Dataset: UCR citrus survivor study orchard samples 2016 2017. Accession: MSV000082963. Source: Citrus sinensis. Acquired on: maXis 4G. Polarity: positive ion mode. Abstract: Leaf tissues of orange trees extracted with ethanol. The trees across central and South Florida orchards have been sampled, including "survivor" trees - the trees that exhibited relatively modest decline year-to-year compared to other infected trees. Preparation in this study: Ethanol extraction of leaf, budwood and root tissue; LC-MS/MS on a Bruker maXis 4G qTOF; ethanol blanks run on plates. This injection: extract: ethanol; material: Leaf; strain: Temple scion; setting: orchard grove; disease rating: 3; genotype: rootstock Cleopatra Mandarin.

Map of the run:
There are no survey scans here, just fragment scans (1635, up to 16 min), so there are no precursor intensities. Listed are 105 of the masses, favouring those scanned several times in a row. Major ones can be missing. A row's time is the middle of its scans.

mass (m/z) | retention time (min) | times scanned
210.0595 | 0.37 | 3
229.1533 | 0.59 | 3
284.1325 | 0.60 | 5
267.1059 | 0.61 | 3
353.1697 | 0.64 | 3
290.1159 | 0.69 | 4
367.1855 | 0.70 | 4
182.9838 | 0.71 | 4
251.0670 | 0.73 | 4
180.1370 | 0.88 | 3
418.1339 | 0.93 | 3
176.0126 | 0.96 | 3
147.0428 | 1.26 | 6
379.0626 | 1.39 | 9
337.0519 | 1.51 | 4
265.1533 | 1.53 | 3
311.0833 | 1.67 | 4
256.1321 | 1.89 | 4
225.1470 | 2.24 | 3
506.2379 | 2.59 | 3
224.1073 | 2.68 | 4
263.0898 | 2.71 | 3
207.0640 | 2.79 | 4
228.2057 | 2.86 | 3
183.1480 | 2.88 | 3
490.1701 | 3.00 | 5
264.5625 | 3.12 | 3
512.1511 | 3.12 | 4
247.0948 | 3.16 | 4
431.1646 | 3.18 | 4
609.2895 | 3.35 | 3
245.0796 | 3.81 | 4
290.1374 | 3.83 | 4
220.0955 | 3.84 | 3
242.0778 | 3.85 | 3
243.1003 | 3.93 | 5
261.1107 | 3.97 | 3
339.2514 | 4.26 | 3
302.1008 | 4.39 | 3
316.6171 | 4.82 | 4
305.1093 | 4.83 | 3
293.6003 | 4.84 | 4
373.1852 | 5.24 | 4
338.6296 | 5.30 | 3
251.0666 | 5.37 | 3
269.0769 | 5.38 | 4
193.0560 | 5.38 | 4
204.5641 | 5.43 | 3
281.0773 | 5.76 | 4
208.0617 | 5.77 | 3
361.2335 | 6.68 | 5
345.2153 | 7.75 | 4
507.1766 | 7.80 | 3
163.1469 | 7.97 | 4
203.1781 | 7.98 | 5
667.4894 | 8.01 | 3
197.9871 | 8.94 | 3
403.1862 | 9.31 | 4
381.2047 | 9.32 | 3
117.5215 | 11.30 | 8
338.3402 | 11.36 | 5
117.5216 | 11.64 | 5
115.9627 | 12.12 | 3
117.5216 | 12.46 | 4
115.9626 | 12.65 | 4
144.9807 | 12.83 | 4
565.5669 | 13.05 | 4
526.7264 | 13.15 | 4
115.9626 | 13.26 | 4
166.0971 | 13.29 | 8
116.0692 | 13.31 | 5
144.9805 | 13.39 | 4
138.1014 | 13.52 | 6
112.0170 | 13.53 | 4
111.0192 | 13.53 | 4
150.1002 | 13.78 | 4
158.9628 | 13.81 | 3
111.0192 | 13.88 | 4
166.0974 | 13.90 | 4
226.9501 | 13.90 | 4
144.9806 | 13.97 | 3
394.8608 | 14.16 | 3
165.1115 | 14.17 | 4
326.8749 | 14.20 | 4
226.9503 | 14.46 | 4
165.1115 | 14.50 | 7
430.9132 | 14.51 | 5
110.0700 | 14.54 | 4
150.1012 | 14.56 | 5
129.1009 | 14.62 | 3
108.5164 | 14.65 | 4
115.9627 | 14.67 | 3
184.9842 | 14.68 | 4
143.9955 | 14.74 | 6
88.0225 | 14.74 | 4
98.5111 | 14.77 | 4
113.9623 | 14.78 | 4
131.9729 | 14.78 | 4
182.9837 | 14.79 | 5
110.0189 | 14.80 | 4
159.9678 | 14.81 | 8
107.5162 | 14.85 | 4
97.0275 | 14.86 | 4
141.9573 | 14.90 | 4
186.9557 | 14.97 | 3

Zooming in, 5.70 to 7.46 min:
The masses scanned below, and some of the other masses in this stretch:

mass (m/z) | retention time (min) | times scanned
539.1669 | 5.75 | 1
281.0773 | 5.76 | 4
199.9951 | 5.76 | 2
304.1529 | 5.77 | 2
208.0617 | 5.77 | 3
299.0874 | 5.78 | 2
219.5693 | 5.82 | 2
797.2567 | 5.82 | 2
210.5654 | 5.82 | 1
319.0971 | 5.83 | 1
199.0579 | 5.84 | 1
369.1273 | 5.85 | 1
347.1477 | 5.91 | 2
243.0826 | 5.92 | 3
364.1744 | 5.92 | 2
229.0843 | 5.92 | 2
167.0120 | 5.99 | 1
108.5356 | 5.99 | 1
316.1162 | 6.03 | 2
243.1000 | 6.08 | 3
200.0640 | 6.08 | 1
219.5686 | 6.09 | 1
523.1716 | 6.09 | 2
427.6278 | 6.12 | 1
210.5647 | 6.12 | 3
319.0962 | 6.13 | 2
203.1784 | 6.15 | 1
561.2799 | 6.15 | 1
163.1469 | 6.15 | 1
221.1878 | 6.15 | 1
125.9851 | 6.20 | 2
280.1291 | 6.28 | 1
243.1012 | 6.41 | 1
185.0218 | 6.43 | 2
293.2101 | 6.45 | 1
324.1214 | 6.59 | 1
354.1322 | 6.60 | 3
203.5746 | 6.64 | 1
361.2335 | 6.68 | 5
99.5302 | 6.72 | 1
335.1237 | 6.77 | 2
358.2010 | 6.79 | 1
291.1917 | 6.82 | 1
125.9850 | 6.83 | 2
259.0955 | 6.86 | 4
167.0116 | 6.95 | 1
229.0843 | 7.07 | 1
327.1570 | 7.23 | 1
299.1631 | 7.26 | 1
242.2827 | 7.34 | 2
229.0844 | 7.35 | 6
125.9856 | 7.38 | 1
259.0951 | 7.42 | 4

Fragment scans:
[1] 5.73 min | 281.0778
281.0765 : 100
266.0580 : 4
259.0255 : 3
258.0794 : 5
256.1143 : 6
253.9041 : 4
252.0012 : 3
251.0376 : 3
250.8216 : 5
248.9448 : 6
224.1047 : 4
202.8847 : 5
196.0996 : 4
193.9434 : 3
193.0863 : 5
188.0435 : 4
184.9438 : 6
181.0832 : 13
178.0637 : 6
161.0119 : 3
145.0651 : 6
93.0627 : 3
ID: Best ion formula, uncertain: C15H14NaO4+. This scan alone may not settle the call.

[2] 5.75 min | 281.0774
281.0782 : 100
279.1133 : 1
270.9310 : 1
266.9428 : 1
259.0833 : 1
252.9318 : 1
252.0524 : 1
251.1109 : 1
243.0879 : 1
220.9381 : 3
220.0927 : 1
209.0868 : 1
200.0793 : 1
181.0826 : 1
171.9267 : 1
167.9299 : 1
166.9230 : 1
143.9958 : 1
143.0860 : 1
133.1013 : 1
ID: Best ion formula, uncertain: C15H14NaO4+. This scan alone may not settle the call.

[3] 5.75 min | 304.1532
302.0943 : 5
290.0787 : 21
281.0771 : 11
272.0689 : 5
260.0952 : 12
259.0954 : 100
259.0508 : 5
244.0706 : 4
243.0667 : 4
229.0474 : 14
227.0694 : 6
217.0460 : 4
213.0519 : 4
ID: Best ion formula, uncertain: C17H22NO4+.
Peaks:
  259.0954 C15H15O4+
  227.0694 C14H11O3+

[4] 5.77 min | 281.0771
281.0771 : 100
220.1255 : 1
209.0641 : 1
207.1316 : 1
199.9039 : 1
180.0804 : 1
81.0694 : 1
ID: Best ion formula, uncertain: C15H14NaO4+. This scan alone may not settle the call.

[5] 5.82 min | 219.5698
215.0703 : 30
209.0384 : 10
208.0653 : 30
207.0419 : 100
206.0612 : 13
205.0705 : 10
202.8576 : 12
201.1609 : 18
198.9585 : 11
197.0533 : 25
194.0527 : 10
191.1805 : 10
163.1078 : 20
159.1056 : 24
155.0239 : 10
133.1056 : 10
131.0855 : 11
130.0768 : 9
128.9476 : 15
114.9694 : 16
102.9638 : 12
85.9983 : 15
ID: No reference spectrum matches. No formula scored well.

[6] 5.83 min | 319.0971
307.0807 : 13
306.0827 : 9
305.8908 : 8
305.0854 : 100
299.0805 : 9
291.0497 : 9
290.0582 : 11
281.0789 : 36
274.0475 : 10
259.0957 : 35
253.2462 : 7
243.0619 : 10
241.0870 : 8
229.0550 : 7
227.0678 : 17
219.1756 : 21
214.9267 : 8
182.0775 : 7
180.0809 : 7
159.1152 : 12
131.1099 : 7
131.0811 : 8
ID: Best ion formula, uncertain: C20H15O4+. Some main peaks are unassigned, so the spectrum may be mixed.

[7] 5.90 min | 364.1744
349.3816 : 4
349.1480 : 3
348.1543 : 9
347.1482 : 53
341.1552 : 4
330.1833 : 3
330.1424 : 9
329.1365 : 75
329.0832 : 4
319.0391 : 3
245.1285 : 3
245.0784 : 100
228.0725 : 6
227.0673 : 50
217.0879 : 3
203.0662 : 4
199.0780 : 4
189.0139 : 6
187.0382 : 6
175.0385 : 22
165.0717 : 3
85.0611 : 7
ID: [M+NH4]+ of C19H22O6; a weak lead is CC(C)CC(=O)OC1C(O)c2c(ccc3ccc(=O)oc23)OC1(C)C or something close to it. Class: Coumarins and derivatives.
Chance of each structure for C19H22O6 [M+NH4]+:
  CC(C)CC(=O)OC1C(O)c2c(ccc3ccc(=O)oc23)OC1(C)C 0.34
  CC(C)CC(=O)OC1c2c(ccc3ccc(=O)oc23)OC(C)(C)C1O 0.08
  CCC(C)C(=O)OC1C(O)c2c(ccc3ccc(=O)oc23)OC1(C)C 0.06
  CCC(C)C(=O)OC1c2c(ccc3ccc(=O)oc23)OC(C)(C)C1O 0.03
  not listed 0.49
Peaks:
  347.1482 C19H23O6+
  329.1365 C19H21O5+
  245.0784 C14H13O4+
  187.0382 C11H7O3+
  175.0385 C10H7O3+

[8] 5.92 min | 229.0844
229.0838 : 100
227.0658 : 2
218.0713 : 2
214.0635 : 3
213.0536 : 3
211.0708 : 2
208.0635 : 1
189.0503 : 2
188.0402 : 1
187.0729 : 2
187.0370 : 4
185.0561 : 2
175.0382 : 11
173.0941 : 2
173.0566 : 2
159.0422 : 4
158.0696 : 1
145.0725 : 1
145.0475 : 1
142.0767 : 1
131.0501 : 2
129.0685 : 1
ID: C14H13O3+; most likely C14H12O3 as [M+H]+. No structure assigned. This scan alone may not settle the call.
Chance of each structure for C14H12O3 [M+H]+:
  Seselin, CC1(C)C=Cc2c(ccc3ccc(=O)oc23)O1 0.08
  angenomalin, C=C(C)C1Cc2c(ccc3ccc(=O)oc23)O1 0.07
  not listed 0.85
Peaks:
  229.0838 precursor
  213.0536 C13H9O3+
  187.0729 C12H11O2+
  187.0370 C11H7O3+
  175.0382 C10H7O3+
  173.0941 C12H13O+
  159.0422 C10H7O2+
  129.0685 C10H9+

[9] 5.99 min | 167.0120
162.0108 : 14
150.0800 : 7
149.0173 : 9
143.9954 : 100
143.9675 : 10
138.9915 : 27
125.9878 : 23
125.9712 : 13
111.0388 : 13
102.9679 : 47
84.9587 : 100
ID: Reads as inorganic or metal-containing ion.

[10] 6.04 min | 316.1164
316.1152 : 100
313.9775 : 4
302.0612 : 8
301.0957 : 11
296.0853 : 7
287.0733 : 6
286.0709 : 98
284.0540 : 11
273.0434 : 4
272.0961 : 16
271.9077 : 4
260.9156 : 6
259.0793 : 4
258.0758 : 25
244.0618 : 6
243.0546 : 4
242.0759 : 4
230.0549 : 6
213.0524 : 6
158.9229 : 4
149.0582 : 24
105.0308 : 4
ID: Best ion formula, uncertain: C17H18NO5+. This scan alone may not settle the call.
Peaks:
  316.1152 precursor
  286.0709 C15H12NO5+
  258.0758 C14H12NO4+
  213.0524 C13H9O3+
  149.0582 C9H9O2+

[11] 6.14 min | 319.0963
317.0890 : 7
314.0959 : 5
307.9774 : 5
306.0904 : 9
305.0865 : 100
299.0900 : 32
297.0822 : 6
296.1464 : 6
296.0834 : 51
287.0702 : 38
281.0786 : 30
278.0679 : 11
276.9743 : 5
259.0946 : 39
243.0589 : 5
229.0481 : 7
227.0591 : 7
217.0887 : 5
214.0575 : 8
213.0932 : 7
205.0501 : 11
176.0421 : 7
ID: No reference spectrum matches. No formula scored well. Neutral losses: HF to 299.0900, CH4O to 287.0702.

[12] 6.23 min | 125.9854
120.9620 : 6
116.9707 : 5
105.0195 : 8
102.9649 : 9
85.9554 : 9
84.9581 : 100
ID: Reads as calcium adduct ion (CaC3H4NO2+).

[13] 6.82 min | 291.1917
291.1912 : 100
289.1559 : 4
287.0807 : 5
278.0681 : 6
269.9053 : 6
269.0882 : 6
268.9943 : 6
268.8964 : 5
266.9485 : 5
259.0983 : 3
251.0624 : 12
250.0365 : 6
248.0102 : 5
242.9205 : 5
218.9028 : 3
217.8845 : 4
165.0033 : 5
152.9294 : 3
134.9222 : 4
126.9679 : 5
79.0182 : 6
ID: Ion formula C16H28NaO3+; adduct and structure open. This ion alone may not settle the call.

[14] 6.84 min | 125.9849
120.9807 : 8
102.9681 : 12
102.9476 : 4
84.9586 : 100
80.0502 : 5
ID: Reads as calcium adduct ion (CaC3H4NO2+).

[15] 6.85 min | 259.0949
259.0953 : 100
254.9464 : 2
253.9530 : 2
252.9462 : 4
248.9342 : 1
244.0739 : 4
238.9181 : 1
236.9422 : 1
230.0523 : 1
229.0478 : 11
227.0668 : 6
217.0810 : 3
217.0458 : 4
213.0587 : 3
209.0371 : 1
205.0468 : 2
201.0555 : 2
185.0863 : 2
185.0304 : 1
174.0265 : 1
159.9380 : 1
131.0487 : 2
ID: Best ion formula, uncertain: C15H15O4+.

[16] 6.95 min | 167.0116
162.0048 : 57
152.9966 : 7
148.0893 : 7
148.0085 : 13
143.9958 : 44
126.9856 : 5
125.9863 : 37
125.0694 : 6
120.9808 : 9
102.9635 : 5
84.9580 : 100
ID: Reads as inorganic or metal-containing ion.

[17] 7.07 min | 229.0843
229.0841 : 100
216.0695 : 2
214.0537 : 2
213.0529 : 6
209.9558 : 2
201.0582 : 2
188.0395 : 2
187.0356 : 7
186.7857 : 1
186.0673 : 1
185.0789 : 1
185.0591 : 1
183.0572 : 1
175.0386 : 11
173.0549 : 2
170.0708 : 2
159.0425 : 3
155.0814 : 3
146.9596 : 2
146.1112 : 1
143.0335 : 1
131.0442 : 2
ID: Best ion formula, uncertain: C14H13O3+.

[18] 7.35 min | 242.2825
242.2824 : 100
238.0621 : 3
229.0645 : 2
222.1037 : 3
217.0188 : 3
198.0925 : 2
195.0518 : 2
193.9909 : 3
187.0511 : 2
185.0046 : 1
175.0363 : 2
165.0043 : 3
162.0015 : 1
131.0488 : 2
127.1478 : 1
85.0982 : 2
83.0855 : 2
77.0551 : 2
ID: Ion formula C16H36N+; adduct and structure open. This scan alone may not settle the call.

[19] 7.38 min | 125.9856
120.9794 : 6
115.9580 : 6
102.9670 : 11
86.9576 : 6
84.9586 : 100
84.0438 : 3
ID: Reads as calcium adduct ion (CaC3H4NO2+).

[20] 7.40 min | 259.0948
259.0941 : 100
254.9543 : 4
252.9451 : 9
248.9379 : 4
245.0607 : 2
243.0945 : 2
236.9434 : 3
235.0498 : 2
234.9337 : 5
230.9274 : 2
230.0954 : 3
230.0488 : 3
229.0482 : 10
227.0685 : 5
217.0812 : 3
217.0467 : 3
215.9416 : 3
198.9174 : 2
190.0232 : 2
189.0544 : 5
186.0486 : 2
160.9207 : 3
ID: Ion formula C15H15O4+; adduct and structure open. This scan alone may not settle the call.

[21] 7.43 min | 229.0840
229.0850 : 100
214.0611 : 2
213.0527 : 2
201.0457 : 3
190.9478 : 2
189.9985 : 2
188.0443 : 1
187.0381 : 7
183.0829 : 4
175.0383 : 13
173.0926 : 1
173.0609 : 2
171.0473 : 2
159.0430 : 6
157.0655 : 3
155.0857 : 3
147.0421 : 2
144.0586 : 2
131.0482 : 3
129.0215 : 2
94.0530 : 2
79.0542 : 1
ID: C14H13O3+; most likely C14H12O3 as [M+H]+. No structure assigned. This scan alone may not settle the call.
Chance of each structure for C14H12O3 [M+H]+:
  Seselin, CC1(C)C=Cc2c(ccc3ccc(=O)oc23)O1 0.16
  Xanthyletin, CC1(C)C=Cc2cc3ccc(=O)oc3cc2O1 0.09
  not listed 0.75
Peaks:
  229.0850 precursor
  213.0527 C13H9O3+
  187.0381 C11H7O3+
  175.0383 C10H7O3+
  159.0430 C10H7O2+
  155.0857 C12H11+
  147.0421 C9H7O2+
  131.0482 C9H7O+
  79.0542 C6H7+

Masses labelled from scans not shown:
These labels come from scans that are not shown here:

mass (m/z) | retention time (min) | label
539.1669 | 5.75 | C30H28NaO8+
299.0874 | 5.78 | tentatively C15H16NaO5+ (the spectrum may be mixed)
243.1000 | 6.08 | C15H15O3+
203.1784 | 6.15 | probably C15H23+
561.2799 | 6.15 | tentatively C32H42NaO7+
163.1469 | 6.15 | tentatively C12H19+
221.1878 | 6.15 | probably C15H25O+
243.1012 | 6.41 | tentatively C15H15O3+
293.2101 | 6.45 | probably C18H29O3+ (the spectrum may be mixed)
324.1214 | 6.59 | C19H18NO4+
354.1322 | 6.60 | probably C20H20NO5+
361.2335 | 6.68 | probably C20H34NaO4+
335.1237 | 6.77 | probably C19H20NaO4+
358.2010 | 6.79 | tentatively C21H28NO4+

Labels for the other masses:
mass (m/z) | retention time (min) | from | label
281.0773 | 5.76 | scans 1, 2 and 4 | tentatively C15H14NaO4+
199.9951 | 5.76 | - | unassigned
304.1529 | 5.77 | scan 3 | tentatively C17H22NO4+
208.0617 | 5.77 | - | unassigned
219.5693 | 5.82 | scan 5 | unassigned
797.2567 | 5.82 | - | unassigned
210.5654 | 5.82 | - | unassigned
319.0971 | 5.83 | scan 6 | tentatively C20H15O4+ (the spectrum may be mixed)
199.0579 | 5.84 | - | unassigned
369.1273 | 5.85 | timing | probably [M+Na]+ of the molecule that gives 364.1744 (C19H22O6)
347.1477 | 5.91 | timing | probably [M+H]+ of the molecule that gives 364.1744 (C19H22O6)
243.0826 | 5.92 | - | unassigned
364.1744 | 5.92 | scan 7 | tentatively CC(C)CC(=O)OC1C(O)c2c(ccc3ccc(=O)oc23)OC1(C)C or an isomer, C19H22O6 [M+NH4]+
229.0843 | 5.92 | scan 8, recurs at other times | probably C14H12O3 [M+H]+ (perhaps background, or a peak's tail)
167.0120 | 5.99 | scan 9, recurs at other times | probably an inorganic or metal-containing ion (perhaps background, or a peak's tail)
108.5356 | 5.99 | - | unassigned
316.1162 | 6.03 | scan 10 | tentatively C17H18NO5+
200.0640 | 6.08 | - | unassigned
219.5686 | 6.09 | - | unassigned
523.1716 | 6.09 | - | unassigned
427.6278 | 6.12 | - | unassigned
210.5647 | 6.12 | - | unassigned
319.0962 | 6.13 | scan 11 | unassigned
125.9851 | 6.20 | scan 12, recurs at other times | probably a calcium adduct ion (perhaps background, or a peak's tail)
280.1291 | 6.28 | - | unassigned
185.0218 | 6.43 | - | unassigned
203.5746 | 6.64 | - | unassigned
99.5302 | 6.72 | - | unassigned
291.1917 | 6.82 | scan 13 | probably C16H28NaO3+
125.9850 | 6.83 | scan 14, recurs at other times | probably a calcium adduct ion (perhaps background, or a peak's tail)
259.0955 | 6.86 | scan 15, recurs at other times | tentatively C15H15O4+ (perhaps background, or a peak's tail)
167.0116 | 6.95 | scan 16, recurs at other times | probably an inorganic or metal-containing ion (perhaps background, or a peak's tail)
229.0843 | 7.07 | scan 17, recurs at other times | tentatively C14H13O3+ (perhaps background, or a peak's tail)
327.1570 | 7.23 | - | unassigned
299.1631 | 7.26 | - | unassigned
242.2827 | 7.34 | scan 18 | probably C16H36N+
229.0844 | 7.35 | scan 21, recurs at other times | probably C14H12O3 [M+H]+ (perhaps background, or a peak's tail)
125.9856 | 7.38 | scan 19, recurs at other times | probably a calcium adduct ion (perhaps background, or a peak's tail)
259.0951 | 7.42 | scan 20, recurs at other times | probably C15H15O4+ (perhaps background, or a peak's tail)

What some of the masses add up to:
- At 5.92 min, 3 masses probably come from one molecule, tentatively CC(C)CC(=O)OC1C(O)c2c(ccc3ccc(=O)oc23)OC1(C)C or an isomer (C19H22O6): 364.1744 [M+NH4]+, 347.1477 [M+H]+ and 369.1273 [M+Na]+.